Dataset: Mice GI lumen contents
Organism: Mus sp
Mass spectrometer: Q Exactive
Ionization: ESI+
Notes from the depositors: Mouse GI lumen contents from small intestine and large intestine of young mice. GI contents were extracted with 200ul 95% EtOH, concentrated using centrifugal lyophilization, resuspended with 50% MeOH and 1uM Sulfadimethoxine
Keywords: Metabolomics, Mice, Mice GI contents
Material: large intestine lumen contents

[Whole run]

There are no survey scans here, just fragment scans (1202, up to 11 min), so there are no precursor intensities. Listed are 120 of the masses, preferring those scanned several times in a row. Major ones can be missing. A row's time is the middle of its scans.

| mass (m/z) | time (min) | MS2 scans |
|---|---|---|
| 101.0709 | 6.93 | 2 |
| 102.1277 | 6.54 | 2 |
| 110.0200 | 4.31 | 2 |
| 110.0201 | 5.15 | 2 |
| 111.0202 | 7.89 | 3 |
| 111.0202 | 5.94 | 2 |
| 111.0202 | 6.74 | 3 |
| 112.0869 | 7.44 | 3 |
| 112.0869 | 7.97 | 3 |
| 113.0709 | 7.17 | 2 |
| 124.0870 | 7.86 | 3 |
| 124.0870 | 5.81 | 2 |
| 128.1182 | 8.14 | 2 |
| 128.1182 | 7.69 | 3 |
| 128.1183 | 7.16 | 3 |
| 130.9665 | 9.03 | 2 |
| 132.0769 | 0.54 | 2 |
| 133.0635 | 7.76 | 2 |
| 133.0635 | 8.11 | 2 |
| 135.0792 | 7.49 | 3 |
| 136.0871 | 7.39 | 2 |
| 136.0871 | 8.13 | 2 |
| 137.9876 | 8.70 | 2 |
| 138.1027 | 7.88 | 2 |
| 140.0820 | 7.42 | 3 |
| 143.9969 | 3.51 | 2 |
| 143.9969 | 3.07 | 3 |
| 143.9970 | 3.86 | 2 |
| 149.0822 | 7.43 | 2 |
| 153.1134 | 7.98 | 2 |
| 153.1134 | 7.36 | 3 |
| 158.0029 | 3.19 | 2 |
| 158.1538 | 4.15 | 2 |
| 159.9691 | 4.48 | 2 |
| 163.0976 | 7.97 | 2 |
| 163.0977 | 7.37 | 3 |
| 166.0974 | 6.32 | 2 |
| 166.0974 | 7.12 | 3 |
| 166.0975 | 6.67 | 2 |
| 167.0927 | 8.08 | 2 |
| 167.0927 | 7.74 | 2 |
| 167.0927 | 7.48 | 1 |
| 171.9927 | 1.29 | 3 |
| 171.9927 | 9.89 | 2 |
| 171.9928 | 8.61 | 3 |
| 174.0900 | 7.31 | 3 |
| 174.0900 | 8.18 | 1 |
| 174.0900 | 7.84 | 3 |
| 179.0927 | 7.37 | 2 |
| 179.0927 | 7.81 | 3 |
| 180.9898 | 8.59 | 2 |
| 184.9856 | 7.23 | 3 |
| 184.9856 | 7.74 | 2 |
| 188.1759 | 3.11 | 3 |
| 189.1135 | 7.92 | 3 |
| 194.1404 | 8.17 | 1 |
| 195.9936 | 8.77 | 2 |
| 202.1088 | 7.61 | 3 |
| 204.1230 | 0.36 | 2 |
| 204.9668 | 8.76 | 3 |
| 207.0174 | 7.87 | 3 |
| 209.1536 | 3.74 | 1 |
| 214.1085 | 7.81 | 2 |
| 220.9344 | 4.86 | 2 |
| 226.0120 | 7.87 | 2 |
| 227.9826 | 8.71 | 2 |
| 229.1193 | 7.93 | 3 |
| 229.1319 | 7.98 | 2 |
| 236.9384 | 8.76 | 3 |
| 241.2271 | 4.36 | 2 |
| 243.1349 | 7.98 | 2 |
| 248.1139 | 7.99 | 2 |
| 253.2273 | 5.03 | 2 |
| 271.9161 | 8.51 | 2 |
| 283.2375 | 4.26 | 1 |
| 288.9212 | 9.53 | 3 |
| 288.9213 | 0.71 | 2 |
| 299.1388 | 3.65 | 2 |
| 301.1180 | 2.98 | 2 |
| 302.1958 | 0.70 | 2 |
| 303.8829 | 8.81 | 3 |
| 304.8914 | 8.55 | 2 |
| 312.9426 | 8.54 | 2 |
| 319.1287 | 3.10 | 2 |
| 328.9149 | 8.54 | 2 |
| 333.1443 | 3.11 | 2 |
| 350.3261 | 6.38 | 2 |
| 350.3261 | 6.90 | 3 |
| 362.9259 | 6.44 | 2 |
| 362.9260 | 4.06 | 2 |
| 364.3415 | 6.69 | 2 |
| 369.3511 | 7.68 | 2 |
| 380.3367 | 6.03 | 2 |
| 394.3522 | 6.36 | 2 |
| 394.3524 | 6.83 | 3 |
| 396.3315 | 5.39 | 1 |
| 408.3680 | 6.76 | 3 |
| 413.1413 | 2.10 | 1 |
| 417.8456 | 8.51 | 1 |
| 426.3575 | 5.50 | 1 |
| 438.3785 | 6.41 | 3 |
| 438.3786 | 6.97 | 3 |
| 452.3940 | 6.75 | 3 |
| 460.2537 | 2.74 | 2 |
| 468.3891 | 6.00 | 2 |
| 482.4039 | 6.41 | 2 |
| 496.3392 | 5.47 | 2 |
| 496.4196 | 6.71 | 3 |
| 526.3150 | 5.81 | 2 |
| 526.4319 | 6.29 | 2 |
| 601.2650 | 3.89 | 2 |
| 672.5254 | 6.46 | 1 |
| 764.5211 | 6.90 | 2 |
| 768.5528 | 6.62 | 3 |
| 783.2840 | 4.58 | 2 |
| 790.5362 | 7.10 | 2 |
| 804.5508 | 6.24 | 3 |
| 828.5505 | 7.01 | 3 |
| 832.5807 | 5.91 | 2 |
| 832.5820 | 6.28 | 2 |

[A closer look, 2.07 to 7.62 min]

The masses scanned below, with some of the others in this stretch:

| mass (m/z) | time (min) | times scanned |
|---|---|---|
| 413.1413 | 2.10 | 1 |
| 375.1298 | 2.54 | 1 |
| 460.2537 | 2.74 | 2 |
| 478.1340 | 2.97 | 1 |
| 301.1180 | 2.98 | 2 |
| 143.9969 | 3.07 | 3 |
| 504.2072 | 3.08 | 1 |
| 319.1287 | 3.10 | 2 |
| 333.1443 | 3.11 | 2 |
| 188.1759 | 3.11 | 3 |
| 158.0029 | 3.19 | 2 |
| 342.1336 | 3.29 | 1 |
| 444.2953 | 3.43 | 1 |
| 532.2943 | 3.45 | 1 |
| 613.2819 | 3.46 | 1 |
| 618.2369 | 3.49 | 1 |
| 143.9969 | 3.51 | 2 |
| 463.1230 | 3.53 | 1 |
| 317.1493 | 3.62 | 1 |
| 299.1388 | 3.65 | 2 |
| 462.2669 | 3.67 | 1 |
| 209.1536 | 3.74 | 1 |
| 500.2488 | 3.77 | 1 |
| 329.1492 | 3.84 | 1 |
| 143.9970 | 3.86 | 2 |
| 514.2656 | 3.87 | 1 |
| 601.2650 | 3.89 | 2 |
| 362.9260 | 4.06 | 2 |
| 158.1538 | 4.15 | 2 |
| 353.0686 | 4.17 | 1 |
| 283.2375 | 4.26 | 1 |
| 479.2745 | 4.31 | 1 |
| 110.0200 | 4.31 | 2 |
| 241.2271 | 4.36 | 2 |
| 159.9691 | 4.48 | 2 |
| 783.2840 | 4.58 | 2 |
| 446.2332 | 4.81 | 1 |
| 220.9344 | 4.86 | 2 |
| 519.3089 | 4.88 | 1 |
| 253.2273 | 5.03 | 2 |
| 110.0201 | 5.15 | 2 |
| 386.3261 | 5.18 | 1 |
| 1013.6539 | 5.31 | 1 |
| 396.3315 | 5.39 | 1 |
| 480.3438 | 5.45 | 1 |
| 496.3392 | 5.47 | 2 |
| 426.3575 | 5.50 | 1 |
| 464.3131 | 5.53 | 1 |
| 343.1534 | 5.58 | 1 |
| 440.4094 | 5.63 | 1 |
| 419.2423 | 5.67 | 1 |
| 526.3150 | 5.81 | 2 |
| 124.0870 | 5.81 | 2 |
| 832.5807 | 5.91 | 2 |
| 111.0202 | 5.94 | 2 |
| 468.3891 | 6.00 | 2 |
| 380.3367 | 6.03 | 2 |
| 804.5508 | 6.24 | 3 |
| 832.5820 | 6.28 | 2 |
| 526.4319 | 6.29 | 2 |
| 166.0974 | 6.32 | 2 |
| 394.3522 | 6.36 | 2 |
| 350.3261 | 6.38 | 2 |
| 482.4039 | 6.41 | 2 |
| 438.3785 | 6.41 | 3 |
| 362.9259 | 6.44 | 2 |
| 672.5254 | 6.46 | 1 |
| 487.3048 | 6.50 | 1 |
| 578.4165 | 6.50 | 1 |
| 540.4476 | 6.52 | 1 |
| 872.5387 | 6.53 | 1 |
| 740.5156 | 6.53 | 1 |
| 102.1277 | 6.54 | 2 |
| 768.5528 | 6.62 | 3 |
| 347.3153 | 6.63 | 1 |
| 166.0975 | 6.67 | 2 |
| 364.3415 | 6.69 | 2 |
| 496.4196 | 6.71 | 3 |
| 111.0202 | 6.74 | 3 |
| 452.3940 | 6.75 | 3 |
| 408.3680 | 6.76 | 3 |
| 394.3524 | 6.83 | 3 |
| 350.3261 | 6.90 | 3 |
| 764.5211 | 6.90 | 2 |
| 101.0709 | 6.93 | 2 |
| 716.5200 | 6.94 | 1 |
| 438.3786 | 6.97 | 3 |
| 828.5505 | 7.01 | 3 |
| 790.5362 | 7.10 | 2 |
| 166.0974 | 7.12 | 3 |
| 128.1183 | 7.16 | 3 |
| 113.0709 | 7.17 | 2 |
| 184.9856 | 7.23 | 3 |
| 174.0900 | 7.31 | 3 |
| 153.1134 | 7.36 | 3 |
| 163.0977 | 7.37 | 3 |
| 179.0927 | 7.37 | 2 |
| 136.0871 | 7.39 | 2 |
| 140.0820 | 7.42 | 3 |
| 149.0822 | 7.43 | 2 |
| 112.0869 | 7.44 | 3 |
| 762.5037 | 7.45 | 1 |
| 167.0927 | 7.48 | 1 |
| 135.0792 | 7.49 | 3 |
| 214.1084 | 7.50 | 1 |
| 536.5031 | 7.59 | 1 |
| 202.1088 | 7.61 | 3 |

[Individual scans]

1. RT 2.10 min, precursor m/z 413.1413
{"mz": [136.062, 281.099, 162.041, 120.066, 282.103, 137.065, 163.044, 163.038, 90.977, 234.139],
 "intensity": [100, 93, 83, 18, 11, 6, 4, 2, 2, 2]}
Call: [M+H]+ of N6-Threonylcarbamoyladenosine (C15H20N6O8); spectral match. CC(O)C(NC(=O)Nc1ncnc2c1ncn2C1OC(CO)C(O)C1O)C(=O)O. Belongs to Nucleosides, nucleotides, and analogues / Purine nucleosides.
Fragment ions:
- m/z 120.066 C4H10NO3+ from *NC(C(=O)O)C(C)O
- m/z 136.062 C5H6N5+ protonated adenine
- m/z 162.041 C6H4N5O+
- m/z 281.099 C10H13N6O4+ from *n1cnc2c(NC(=O)NC(C(=O)O)C(C)O)ncnc21

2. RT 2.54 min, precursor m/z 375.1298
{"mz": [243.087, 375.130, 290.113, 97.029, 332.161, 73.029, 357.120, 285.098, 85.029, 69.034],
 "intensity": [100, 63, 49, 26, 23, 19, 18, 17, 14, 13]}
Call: Likely formula C17H18N4O6 ([M+H]+, ion C17H19N4O6+). Class: Pteridines and derivatives.
Candidates for C17H18N4O6 [M+H]+, with the chance of each:
- Vitamin B2 aldehyde, Cc1cc2nc3c(=O)[nH]c(=O)nc-3n(CC(O)C(O)C(O)C=O)c2cc1C: 0.38
- Cc1cc2nc3c(=O)[nH]c(=O)nc-3n(CC3OC(O)C(O)C3O)c2cc1C: 0.11
- Cc1cc2nc3c(=O)[nH]c(=O)nc-3n(C3OCC(O)C(O)C3O)c2cc1C: 0.04
- 1-(a-ribofuranosyl)-lumichrome, Cc1cc2nc3c(=O)[nH]c(=O)n(C4OC(CO)C(O)C4O)c3nc2cc1C: 0.03
- not listed: 0.44
Fragment ions:
- m/z 69.034 C4H5O+
- m/z 73.029 C3H5O2+
- m/z 85.029 C4H5O2+
- m/z 97.029 C5H5O2+
- m/z 243.087 C12H11N4O2+
- m/z 285.098 C14H13N4O3+
- m/z 290.113 C14H16N3O4+
- m/z 357.120 C17H17N4O5+
- m/z 375.130 precursor

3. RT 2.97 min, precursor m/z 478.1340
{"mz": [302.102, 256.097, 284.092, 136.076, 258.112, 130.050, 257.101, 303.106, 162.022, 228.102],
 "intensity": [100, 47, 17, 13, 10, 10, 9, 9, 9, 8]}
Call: The ion is C22H24NO11+.
Fragment ions:
- m/z 130.050 C5H8NO3+
- m/z 136.076 C8H10NO+
- m/z 228.102 C14H14NO2+
- m/z 256.097 C15H14NO3+
- m/z 258.112 C15H16NO3+
- m/z 284.092 C16H14NO4+
- m/z 302.102 C16H16NO5+

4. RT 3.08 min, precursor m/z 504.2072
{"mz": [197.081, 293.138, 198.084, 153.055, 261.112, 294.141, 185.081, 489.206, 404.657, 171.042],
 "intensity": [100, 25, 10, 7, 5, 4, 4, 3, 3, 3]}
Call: Likely formula C22H30O12 ([M+NH4]+, ion C22H34NO12+).
Fragment ions:
- m/z 153.055 C8H9O3+
- m/z 197.081 C10H13O4+
- m/z 261.112 C15H17O4+
- m/z 293.138 C16H21O5+

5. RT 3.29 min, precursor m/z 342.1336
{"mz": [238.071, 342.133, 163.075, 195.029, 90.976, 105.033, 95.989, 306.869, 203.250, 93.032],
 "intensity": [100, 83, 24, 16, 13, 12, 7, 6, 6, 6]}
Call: Ion formula probably C19H20NO5+.
Fragment ions:
- m/z 105.033 C7H5O+
- m/z 163.075 C10H11O2+
- m/z 195.029 C9H7O5+
- m/z 238.071 C11H12NO5+
- m/z 342.133 precursor

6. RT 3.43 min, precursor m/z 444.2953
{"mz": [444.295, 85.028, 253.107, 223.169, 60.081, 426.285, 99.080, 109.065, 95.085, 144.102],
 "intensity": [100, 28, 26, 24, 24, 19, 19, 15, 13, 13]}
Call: Likely formula C23H41NO7 ([M+H]+, ion C23H42NO7+).
Fragment ions:
- m/z 60.081 C3H10N+
- m/z 85.028 C4H5O2+
- m/z 95.085 C7H11+
- m/z 99.080 C6H11O+
- m/z 109.065 C7H9O+
- m/z 144.102 C7H14NO2+
- m/z 223.169 C14H23O2+
- m/z 426.285 C23H40NO6+
- m/z 444.295 precursor

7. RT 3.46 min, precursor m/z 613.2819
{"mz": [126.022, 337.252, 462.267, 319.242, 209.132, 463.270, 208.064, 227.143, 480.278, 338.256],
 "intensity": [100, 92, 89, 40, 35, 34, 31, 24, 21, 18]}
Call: [M+NH4]+ of C26H45NO10S2; a weak lead is 3-Sulfocholyltaurine, CC(CCC(=O)NCCS(=O)(=O)O)C1CCC2C3C(O)CC4CC(OS(=O)(=O)O)CCC4(C)C3CC(O)C12C or something close to it. Class: Steroids and steroid derivatives.
Candidates for C26H45NO10S2 [M+NH4]+, with the chance of each:
- 3-Sulfocholyltaurine, CC(CCC(=O)NCCS(=O)(=O)O)C1CCC2C3C(O)CC4CC(OS(=O)(=O)O)CCC4(C)C3CC(O)C12C: 0.36
- CC(CCC(=O)NCCS(=O)(=O)O)C1CCC2C3C(OS(=O)(=O)O)CC4CC(O)CCC4(C)C3CC(O)C12C: 0.10
- not listed: 0.54
Fragment ions:
- m/z 126.022 C2H8NO3S+
- m/z 208.064 C7H14NO4S+
- m/z 227.143 C16H19O+

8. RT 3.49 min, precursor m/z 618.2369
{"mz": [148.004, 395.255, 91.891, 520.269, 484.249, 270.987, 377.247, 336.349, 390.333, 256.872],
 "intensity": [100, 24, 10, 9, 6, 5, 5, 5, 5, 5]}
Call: Appears at about the same time as scan 7, and the two masses fit one molecule, C26H45NO10S2, as [M+NH4]+ there and [M+Na]+ here. That would make the ion C26H45NNaO10S2+.
Candidates for C26H45NO10S2 [M+Na]+, with the chance of each:
- 3-Sulfocholyltaurine, CC(CCC(=O)NCCS(=O)(=O)O)C1CCC2C3C(O)CC4CC(OS(=O)(=O)O)CCC4(C)C3CC(O)C12C: 0.09
- CC(CCC(=O)NCCS(=O)(=O)O)C1CCC2C3C(OS(=O)(=O)O)C(O)C4CC(O)CCC4(C)C3CCC12C: 0.05
- CC(CCC(=O)NCCS(=O)(=O)O)C1CCC2C3C(OS(=O)(=O)O)CC4CC(O)CCC4(C)C3CC(O)C12C: 0.03
- not listed: 0.83
Fragment ions:
- m/z 520.269 C26H43NNaO6S+

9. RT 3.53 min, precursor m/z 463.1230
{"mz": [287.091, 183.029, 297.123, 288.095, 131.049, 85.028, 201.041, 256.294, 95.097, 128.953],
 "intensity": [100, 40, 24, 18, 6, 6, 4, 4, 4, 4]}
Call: The ion is C22H23O11+. Class: Flavonoids.
Fragment ions:
- m/z 85.028 C4H5O2+
- m/z 131.049 C9H7O+
- m/z 183.029 C8H7O5+
- m/z 287.091 C16H15O5+

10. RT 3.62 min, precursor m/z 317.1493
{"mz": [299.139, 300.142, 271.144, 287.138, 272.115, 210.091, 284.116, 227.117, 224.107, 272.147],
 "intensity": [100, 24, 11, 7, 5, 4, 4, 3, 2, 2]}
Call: Ion formula probably C17H21N2O4+.
Fragment ions:
- m/z 271.144 C16H19N2O2+
- m/z 287.138 C16H19N2O3+
- m/z 299.139 C17H19N2O3+

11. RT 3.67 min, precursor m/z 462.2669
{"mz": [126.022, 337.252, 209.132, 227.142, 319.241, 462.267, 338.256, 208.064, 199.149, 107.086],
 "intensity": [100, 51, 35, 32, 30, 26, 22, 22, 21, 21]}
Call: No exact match. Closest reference: a known compound, CC(CCC(=O)NCCS(=O)(=O)O)C1CCC2C3CCC4CCCCC4(C)C3CC(O)C12C ([M+H-H2O]+ 466.2986), shifted by -4.0313 (-H4). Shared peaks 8, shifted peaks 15. That gives C26H40NO4S+. The formula is firmer than the structure.
Fragment ions:
- m/z 107.086 C8H11+
- m/z 126.022 C2H8NO3S+
- m/z 199.149 C15H19+
- m/z 208.064 C7H14NO4S+
- m/z 209.132 C16H17+
- m/z 227.142 C16H19O+
- m/z 337.252 C24H33O+
- m/z 462.267 precursor

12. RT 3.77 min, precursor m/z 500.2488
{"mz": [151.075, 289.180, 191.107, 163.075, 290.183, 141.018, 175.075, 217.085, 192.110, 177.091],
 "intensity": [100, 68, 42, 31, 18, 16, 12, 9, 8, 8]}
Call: Likely formula C24H34O10 ([M+NH4]+, ion C24H38NO10+).
Fragment ions:
- m/z 141.018 C6H5O4+
- m/z 151.075 C9H11O2+
- m/z 163.075 C10H11O2+
- m/z 175.075 C11H11O2+
- m/z 177.091 C11H13O2+
- m/z 191.107 C12H15O2+
- m/z 217.085 C13H13O3+
- m/z 289.180 C18H25O3+

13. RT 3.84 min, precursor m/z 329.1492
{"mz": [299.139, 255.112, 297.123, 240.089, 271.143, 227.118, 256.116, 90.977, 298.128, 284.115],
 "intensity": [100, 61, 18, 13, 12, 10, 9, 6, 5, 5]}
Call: Ion formula probably C18H21N2O4+.
Fragment ions:
- m/z 227.118 C14H15N2O+
- m/z 240.089 C14H12N2O2+•
- m/z 255.112 C15H15N2O2+
- m/z 271.143 C16H19N2O2+
- m/z 297.123 C17H17N2O3+
- m/z 299.139 C17H19N2O3+

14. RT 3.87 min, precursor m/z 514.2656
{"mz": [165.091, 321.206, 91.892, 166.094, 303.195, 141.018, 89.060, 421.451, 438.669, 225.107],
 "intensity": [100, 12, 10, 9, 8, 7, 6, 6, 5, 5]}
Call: Likely formula C25H36O10 ([M+NH4]+, ion C25H40NO10+). Class: Organooxygen compounds.
Candidates for C25H36O10 [M+NH4]+, with the chance of each:
- alpha-CMBHC glucuronide, Cc1c(C)c2c(c(C)c1OC1OC(C(=O)O)C(O)C(O)C1O)CCC(C)(CCCC(C)C(=O)O)O2: 0.16
- not listed: 0.84
Fragment ions:
- m/z 89.060 C4H9O2+
- m/z 141.018 C6H5O4+
- m/z 165.091 C10H13O2+
- m/z 303.195 C19H27O3+
- m/z 321.206 C19H29O4+

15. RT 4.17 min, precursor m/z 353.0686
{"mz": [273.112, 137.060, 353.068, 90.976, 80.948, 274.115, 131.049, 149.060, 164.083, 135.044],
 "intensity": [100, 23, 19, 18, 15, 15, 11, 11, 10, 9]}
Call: Likely formula C16H16O7S ([M+H]+, ion C16H17O7S+). Class: Stilbenes.
Fragment ions:
- m/z 131.049 C9H7O+
- m/z 135.044 C8H7O2+
- m/z 137.060 C8H9O2+
- m/z 149.060 C9H9O2+
- m/z 164.083 C10H12O2+•
- m/z 273.112 C16H17O4+
- m/z 353.068 precursor

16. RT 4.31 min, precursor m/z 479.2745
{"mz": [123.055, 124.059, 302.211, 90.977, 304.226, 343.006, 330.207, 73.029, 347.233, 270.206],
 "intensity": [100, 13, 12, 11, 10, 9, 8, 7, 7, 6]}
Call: Ion formula probably C25H39N2O7+.
Fragment ions:
- m/z 73.029 C3H5O2+
- m/z 123.055 C6H7N2O+
- m/z 270.206 C15H28NO3+
- m/z 302.211 C19H28NO2+
- m/z 304.226 C19H30NO2+
- m/z 330.207 C20H28NO3+
- m/z 347.233 C20H31N2O3+

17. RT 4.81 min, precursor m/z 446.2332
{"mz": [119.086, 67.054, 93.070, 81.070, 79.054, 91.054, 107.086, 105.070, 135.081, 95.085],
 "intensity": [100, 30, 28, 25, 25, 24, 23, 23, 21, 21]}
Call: By mass alone: 135.081 C9H11O+, 119.086 C9H11+, 107.086 C8H11+, 105.070 C8H9+, 95.085 C7H11+, 93.070 C7H9+, 91.054 C7H7+, 81.070 C6H9+, 79.054 C6H7+, 67.054 C5H7+. Often a marker: 91.054 (benzyl or tropylium); isomers are possible. Ranked ion formulas (unconfirmed): C28H32NO4+, score 0.37.

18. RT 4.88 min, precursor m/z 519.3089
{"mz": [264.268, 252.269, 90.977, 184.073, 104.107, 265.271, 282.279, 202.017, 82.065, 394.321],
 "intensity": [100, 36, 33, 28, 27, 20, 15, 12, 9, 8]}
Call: By mass alone: 104.107 C5H14NO+, 82.065 C5H8N+. Often a marker: 104.107 (choline); isomers are possible.

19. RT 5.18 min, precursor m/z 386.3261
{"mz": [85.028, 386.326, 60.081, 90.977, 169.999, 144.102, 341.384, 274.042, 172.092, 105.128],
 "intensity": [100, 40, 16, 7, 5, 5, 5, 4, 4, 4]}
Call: The ion is C22H44NO4+. Class: Fatty Acyls.
Fragment ions:
- m/z 60.081 C3H10N+
- m/z 85.028 C4H5O2+
- m/z 144.102 C7H14NO2+
- m/z 386.326 precursor

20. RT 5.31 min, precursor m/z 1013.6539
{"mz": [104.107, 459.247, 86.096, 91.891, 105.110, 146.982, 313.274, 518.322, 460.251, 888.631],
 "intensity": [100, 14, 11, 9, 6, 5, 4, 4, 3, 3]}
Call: The ion is C48H100N2NaO14P2+. Class: Glycerophospholipids.
Fragment ions:
- m/z 86.096 C5H12N+
- m/z 104.107 C5H14NO+
- m/z 146.982 C2H5NaO4P+

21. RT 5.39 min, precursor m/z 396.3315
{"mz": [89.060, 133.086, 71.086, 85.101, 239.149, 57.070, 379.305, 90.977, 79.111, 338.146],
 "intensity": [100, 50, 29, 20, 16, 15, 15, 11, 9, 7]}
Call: Likely formula C20H42O6 ([M+NH4]+, ion C20H46NO6+). Class: Organooxygen compounds.
Candidates for C20H42O6 [M+NH4]+, with the chance of each:
- 2-[2-[2-[2-(2-decoxyethoxy)ethoxy]ethoxy]ethoxy]ethanol, CCCCCCCCCCOCCOCCOCCOCCOCCO: 0.52
- CCCCC(C)CCCCOCCOCCOCCOCCOCCO: 0.06
- CCCCCCC(C)CCOCCOCCOCCOCCOCCO: 0.05
- CC(C)CCCCCCCOCCOCCOCCOCCOCCO: 0.04
- CCCCCC(C)CCCOCCOCCOCCOCCOCCO: 0.04
- not listed: 0.29
Fragment ions:
- m/z 57.070 C4H9+
- m/z 71.086 C5H11+
- m/z 85.101 C6H13+
- m/z 89.060 C4H9O2+
- m/z 133.086 C6H13O3+
- m/z 239.149 C10H23O6+
- m/z 379.305 C20H43O6+

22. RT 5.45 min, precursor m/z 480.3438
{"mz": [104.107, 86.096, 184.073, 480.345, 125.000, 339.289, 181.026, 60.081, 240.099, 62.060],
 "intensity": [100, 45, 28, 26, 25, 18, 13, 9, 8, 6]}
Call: Likely formula C24H50NO6P ([M+H]+, ion C24H51NO6P+). Class: Glycerophospholipids.
Fragment ions:
- m/z 60.081 C3H10N+
- m/z 62.060 C2H8NO+
- m/z 86.096 C5H12N+
- m/z 104.107 C5H14NO+
- m/z 125.000 C2H6O4P+
- m/z 181.026 C5H10O5P+
- m/z 184.073 C5H15NO4P+
- m/z 240.099 C8H19NO5P+
- m/z 339.289 C21H39O3+
- m/z 480.345 precursor

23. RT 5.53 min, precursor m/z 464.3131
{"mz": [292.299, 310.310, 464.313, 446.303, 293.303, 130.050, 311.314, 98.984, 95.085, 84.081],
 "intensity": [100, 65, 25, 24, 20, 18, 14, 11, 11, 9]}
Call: Likely formula C23H46NO6P ([M+H]+, ion C23H47NO6P+). Class: Glycerophospholipids.
Candidates for C23H46NO6P [M+H]+, with the chance of each:
- CCCCCC=CCC=CCCCCCCCCNCCOP(=O)(O)OCC(O)CO (in silico): 0.13
- not listed: 0.87
Fragment ions:
- m/z 84.081 C5H10N+
- m/z 95.085 C7H11+
- m/z 98.984 H4O4P+
- m/z 130.050 C5H8NO3+
- m/z 292.299 C20H38N+
- m/z 310.310 C20H40NO+
- m/z 446.303 C23H45NO5P+
- m/z 464.313 precursor

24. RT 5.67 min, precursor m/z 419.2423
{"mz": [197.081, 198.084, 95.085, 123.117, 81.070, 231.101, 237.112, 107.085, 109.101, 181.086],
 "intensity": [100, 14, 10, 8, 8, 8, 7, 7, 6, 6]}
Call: The ion is C24H35O6+. Class: Prenol lipids.
Fragment ions:
- m/z 81.070 C6H9+
- m/z 95.085 C7H11+
- m/z 107.085 C8H11+
- m/z 109.101 C8H13+
- m/z 123.117 C9H15+
- m/z 181.086 C10H13O3+
- m/z 197.081 C10H13O4+
- m/z 231.101 C14H15O3+
- m/z 237.112 C13H17O4+

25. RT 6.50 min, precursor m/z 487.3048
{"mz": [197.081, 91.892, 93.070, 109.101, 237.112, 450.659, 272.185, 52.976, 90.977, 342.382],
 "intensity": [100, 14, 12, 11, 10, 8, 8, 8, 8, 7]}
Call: Ion formula probably C29H43O6+.
Fragment ions:
- m/z 93.070 C7H9+
- m/z 109.101 C8H13+
- m/z 197.081 C10H13O4+
- m/z 237.112 C13H17O4+

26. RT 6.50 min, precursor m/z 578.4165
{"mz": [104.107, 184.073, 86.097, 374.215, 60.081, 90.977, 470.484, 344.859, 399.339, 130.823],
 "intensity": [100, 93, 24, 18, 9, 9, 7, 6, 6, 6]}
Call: Lipid: LPC 22:1 (C30H60NO7P, [M+H]+).
Fragment ions:
- m/z 60.081 C3H10N+
- m/z 86.097 C5H12N+
- m/z 104.107 C5H14NO+
- m/z 184.073 C5H15NO4P+

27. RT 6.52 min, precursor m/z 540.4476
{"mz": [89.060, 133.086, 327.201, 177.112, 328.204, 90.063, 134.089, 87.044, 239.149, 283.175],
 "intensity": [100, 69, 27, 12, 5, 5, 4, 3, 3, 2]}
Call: [M+NH4]+ of C28H58O8; a weak lead is CCCCCCCCCCCCCCOCCOCCOCCOCCOCCOCCOCCO or something close to it. Class: Organooxygen compounds.
Fragment ions:
- m/z 327.201 C14H31O8+

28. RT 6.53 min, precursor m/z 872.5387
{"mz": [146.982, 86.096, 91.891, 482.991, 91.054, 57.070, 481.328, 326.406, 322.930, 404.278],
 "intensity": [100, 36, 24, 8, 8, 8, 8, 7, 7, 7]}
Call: By mass alone: 91.054 C7H7+, 86.096 C5H12N+, 57.070 C4H9+. Often a marker: 86.096 (leucine or isoleucine immonium); isomers are possible.

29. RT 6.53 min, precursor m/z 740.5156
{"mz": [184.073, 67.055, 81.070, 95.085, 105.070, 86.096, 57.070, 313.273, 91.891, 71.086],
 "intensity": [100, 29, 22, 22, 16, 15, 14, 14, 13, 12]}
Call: By mass alone: 105.070 C8H9+, 95.085 C7H11+, 86.096 C5H12N+, 81.070 C6H9+, 71.086 C5H11+, 67.055 C5H7+, 57.070 C4H9+.

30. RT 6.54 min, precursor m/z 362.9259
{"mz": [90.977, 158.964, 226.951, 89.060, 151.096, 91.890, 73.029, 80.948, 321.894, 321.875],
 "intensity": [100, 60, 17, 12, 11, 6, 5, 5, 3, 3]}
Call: Reads as salt cluster ion.

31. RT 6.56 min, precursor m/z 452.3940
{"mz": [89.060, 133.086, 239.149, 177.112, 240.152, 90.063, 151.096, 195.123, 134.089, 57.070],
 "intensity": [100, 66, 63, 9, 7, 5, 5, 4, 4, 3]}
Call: Likely CCCCCCCCCCCCCCOCCOCCOCCOCCOCCO or a close isomer (C24H50O6, [M+NH4]+). Class: Organooxygen compounds.
Fragment ions:
- m/z 151.096 C6H15O4+
- m/z 195.123 C8H19O5+
- m/z 239.149 C10H23O6+

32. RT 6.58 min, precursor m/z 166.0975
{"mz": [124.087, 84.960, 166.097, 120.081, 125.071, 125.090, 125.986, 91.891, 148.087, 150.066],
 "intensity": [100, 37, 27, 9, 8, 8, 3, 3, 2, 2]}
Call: Likely formula C8H11N3O ([M+H]+, ion C8H12N3O+).
Fragment ions:
- m/z 124.087 C6H10N3+
- m/z 125.071 C6H9N2O+
- m/z 166.097 precursor

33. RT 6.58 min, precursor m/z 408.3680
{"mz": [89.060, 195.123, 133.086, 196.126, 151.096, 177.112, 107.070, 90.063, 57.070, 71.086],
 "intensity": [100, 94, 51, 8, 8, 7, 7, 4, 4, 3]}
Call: [M+NH4]+ of C22H46O5; a weak lead is 2-[2-[2-(2-tetradecoxyethoxy)ethoxy]ethoxy]ethanol, CCCCCCCCCCCCCCOCCOCCOCCOCCO or something close to it. Class: Organooxygen compounds.
Fragment ions:
- m/z 107.070 C4H11O3+
- m/z 151.096 C6H15O4+
- m/z 195.123 C8H19O5+

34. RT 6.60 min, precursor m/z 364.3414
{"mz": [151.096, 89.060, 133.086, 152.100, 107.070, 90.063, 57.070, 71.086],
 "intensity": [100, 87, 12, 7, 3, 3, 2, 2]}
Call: [M+NH4]+ of C20H42O4; a weak lead is 2-[2-(2-tetradecoxyethoxy)ethoxy]ethanol, CCCCCCCCCCCCCCOCCOCCOCCO or something close to it. Class: Organooxygen compounds.
Fragment ions:
- m/z 151.096 C6H15O4+

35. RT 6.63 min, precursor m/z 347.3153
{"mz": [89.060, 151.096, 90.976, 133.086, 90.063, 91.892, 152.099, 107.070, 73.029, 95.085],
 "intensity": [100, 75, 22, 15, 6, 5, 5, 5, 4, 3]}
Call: Elutes with scan 34, and the two masses fit one molecule, C20H42O4, as [M+NH4]+ there and [M+H]+ here. Likely 2-[2-(2-tetradecoxyethoxy)ethoxy]ethanol, CCCCCCCCCCCCCCOCCOCCOCCO or a close isomer (C20H42O4, [M+H]+). Class: Organooxygen compounds.
Fragment ions:
- m/z 73.029 C3H5O2+
- m/z 107.070 C4H11O3+
- m/z 151.096 C6H15O4+

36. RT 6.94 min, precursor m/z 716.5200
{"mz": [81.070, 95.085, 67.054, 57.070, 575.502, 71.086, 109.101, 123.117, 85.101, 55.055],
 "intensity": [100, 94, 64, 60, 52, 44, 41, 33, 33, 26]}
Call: The ion is C39H75NO8P+. Class: Glycerophospholipids.
Fragment ions:
- m/z 55.055 C4H7+
- m/z 57.070 C4H9+
- m/z 67.054 C5H7+
- m/z 71.086 C5H11+
- m/z 81.070 C6H9+
- m/z 85.101 C6H13+
- m/z 95.085 C7H11+
- m/z 109.101 C8H13+
- m/z 123.117 C9H15+
- m/z 575.502 C37H67O4+

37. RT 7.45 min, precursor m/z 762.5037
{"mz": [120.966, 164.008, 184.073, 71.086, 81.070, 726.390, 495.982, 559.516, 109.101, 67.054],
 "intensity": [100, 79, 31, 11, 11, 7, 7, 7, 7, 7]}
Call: The ion is C41H74NNaO8P+. Class: Glycerophospholipids.
Fragment ions:
- m/z 67.054 C5H7+
- m/z 71.086 C5H11+
- m/z 81.070 C6H9+
- m/z 109.101 C8H13+
- m/z 164.008 C2H8NNaO4P+

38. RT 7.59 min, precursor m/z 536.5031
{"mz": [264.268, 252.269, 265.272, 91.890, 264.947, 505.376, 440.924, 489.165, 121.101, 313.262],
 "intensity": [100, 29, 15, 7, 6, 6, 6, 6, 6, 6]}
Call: Tentatively the lipid Cer 34:2;O2 (C34H65NO3, [M+H]+). This scan alone may not settle the call.
Fragment ions:
- m/z 121.101 C9H13+
- m/z 252.269 C17H34N+
- m/z 264.268 C18H34N+

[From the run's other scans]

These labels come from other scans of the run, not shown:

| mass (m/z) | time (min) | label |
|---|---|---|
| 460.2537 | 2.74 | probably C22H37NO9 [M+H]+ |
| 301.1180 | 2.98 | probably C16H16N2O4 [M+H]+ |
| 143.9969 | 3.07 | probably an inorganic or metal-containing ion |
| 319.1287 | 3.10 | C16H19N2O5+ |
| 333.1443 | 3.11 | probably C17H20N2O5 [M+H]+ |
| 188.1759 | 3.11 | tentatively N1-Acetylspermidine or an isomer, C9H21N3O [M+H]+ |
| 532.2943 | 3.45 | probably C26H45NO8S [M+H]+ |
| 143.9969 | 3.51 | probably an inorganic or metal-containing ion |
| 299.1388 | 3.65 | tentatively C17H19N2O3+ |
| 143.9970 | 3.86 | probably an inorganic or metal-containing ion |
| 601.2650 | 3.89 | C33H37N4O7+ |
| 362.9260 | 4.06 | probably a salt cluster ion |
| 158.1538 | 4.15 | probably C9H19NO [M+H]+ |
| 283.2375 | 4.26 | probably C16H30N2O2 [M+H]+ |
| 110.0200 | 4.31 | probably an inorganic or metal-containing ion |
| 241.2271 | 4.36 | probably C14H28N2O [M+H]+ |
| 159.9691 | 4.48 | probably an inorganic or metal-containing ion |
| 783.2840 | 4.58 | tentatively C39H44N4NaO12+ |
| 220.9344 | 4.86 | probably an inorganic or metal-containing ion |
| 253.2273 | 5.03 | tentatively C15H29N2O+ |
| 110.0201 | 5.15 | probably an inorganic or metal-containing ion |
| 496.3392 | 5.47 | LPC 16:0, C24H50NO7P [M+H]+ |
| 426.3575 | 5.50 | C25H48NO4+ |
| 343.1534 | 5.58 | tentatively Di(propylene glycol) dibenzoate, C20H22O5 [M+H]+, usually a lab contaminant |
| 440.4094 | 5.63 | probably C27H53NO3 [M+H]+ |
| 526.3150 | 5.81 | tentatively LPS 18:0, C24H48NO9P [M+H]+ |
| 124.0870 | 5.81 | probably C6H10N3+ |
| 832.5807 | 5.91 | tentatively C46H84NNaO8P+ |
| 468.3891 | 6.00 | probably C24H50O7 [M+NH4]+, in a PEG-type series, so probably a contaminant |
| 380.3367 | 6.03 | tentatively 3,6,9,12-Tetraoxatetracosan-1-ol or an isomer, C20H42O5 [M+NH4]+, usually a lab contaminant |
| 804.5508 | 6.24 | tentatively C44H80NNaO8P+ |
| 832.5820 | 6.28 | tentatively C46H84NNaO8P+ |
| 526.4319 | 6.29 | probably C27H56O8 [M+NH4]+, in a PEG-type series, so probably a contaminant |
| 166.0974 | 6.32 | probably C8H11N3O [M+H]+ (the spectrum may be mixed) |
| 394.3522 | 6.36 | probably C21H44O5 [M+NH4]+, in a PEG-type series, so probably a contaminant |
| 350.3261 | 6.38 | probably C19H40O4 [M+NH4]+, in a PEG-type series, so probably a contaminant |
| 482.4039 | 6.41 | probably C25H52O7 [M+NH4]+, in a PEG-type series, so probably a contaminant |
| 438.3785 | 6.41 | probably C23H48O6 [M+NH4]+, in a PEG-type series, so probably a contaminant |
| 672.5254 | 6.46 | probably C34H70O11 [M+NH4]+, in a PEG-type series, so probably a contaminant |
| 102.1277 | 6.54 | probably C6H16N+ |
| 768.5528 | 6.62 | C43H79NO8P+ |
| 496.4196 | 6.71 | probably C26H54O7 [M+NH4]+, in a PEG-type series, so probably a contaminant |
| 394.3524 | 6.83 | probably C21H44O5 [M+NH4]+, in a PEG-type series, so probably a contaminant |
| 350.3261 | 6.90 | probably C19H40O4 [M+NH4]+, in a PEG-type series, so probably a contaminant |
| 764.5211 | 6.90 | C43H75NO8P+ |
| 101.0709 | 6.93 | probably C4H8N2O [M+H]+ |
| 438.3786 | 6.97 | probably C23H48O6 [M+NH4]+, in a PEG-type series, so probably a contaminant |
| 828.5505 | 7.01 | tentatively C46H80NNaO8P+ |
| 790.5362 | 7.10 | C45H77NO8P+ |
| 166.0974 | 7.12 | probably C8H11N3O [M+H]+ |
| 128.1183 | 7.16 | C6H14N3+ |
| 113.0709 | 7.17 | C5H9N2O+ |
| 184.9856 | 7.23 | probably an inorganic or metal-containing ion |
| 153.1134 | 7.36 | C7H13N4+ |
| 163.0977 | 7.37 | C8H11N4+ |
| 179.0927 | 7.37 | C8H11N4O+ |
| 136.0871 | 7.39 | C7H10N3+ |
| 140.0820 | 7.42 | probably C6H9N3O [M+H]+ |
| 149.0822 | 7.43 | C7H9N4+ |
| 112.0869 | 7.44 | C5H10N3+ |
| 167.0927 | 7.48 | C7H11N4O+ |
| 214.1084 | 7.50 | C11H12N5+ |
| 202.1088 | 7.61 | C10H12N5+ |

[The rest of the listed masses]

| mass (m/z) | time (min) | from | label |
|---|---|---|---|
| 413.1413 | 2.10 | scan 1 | putatively N6-Threonylcarbamoyladenosine, C15H20N6O8 [M+H]+ |
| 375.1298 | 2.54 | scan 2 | probably C17H18N4O6 [M+H]+ |
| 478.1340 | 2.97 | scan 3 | C22H24NO11+ |
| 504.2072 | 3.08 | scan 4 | probably C22H30O12 [M+NH4]+ |
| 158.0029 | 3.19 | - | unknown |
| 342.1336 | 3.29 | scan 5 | tentatively C19H20NO5+ |
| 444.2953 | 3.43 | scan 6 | probably C23H41NO7 [M+H]+ |
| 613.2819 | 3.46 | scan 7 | tentatively 3-Sulfocholyltaurine or an isomer, C26H45NO10S2 [M+NH4]+ |
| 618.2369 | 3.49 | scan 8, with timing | probably [M+Na]+ of the molecule that gives 613.2819 (tentatively 3-Sulfocholyltaurine or an isomer) |
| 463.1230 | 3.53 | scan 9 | C22H23O11+ |
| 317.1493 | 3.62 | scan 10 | tentatively C17H21N2O4+ |
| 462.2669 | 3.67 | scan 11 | C26H40NO4S+ |
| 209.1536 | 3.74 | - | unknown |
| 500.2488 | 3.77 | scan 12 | probably C24H34O10 [M+NH4]+ |
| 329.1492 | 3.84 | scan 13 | tentatively C18H21N2O4+ |
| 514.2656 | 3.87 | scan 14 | probably C25H36O10 [M+NH4]+ |
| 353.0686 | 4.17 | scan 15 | probably C16H16O7S [M+H]+ |
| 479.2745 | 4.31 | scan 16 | tentatively C25H39N2O7+ |
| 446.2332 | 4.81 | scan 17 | unknown |
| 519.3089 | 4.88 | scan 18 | unknown |
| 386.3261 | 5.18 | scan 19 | C22H44NO4+ |
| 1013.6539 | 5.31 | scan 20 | C48H100N2NaO14P2+ |
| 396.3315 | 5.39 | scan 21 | probably C20H42O6 [M+NH4]+ |
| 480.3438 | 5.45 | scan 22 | probably C24H50NO6P [M+H]+ |
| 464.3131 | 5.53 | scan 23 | probably C23H46NO6P [M+H]+ |
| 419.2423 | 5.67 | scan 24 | C24H35O6+ |
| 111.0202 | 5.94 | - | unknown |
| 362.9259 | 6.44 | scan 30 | probably a salt cluster ion |
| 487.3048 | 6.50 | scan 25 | tentatively C29H43O6+ |
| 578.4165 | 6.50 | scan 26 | LPC 22:1, C30H60NO7P [M+H]+ |
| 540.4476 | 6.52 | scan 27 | tentatively CCCCCCCCCCCCCCOCCOCCOCCOCCOCCOCCOCCO or an isomer, C28H58O8 [M+NH4]+, usually a lab contaminant |
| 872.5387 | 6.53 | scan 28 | unknown |
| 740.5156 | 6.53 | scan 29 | unknown |
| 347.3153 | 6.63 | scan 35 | likely 2-[2-(2-tetradecoxyethoxy)ethoxy]ethanol or an isomer, C20H42O4 [M+H]+, usually a lab contaminant |
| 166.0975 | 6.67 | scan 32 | probably C8H11N3O [M+H]+ |
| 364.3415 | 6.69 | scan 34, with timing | probably [M+NH4]+ of the molecule that gives 347.3153 (likely 2-[2-(2-tetradecoxyethoxy)ethoxy]ethanol or an isomer), usually a lab contaminant |
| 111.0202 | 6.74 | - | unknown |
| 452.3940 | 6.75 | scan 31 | likely CCCCCCCCCCCCCCOCCOCCOCCOCCOCCO or an isomer, C24H50O6 [M+NH4]+, usually a lab contaminant |
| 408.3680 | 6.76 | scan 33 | tentatively 2-[2-[2-(2-tetradecoxyethoxy)ethoxy]ethoxy]ethanol or an isomer, C22H46O5 [M+NH4]+, usually a lab contaminant |
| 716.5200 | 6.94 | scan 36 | C39H75NO8P+ |
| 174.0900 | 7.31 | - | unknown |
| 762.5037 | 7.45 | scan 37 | C41H74NNaO8P+ |
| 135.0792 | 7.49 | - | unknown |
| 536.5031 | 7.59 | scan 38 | tentatively Cer 34:2;O2, C34H65NO3 [M+H]+ |

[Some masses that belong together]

- At 3.46 min, 2 masses probably come from one molecule, tentatively 3-Sulfocholyltaurine or an isomer (C26H45NO10S2): 613.2819 [M+NH4]+ and 618.2369 [M+Na]+.
- At 6.63 min, 2 masses probably come from one molecule, likely 2-[2-(2-tetradecoxyethoxy)ethoxy]ethanol or an isomer (C20H42O4), usually a lab contaminant: 347.3153 [M+H]+ and 364.3415 [M+NH4]+.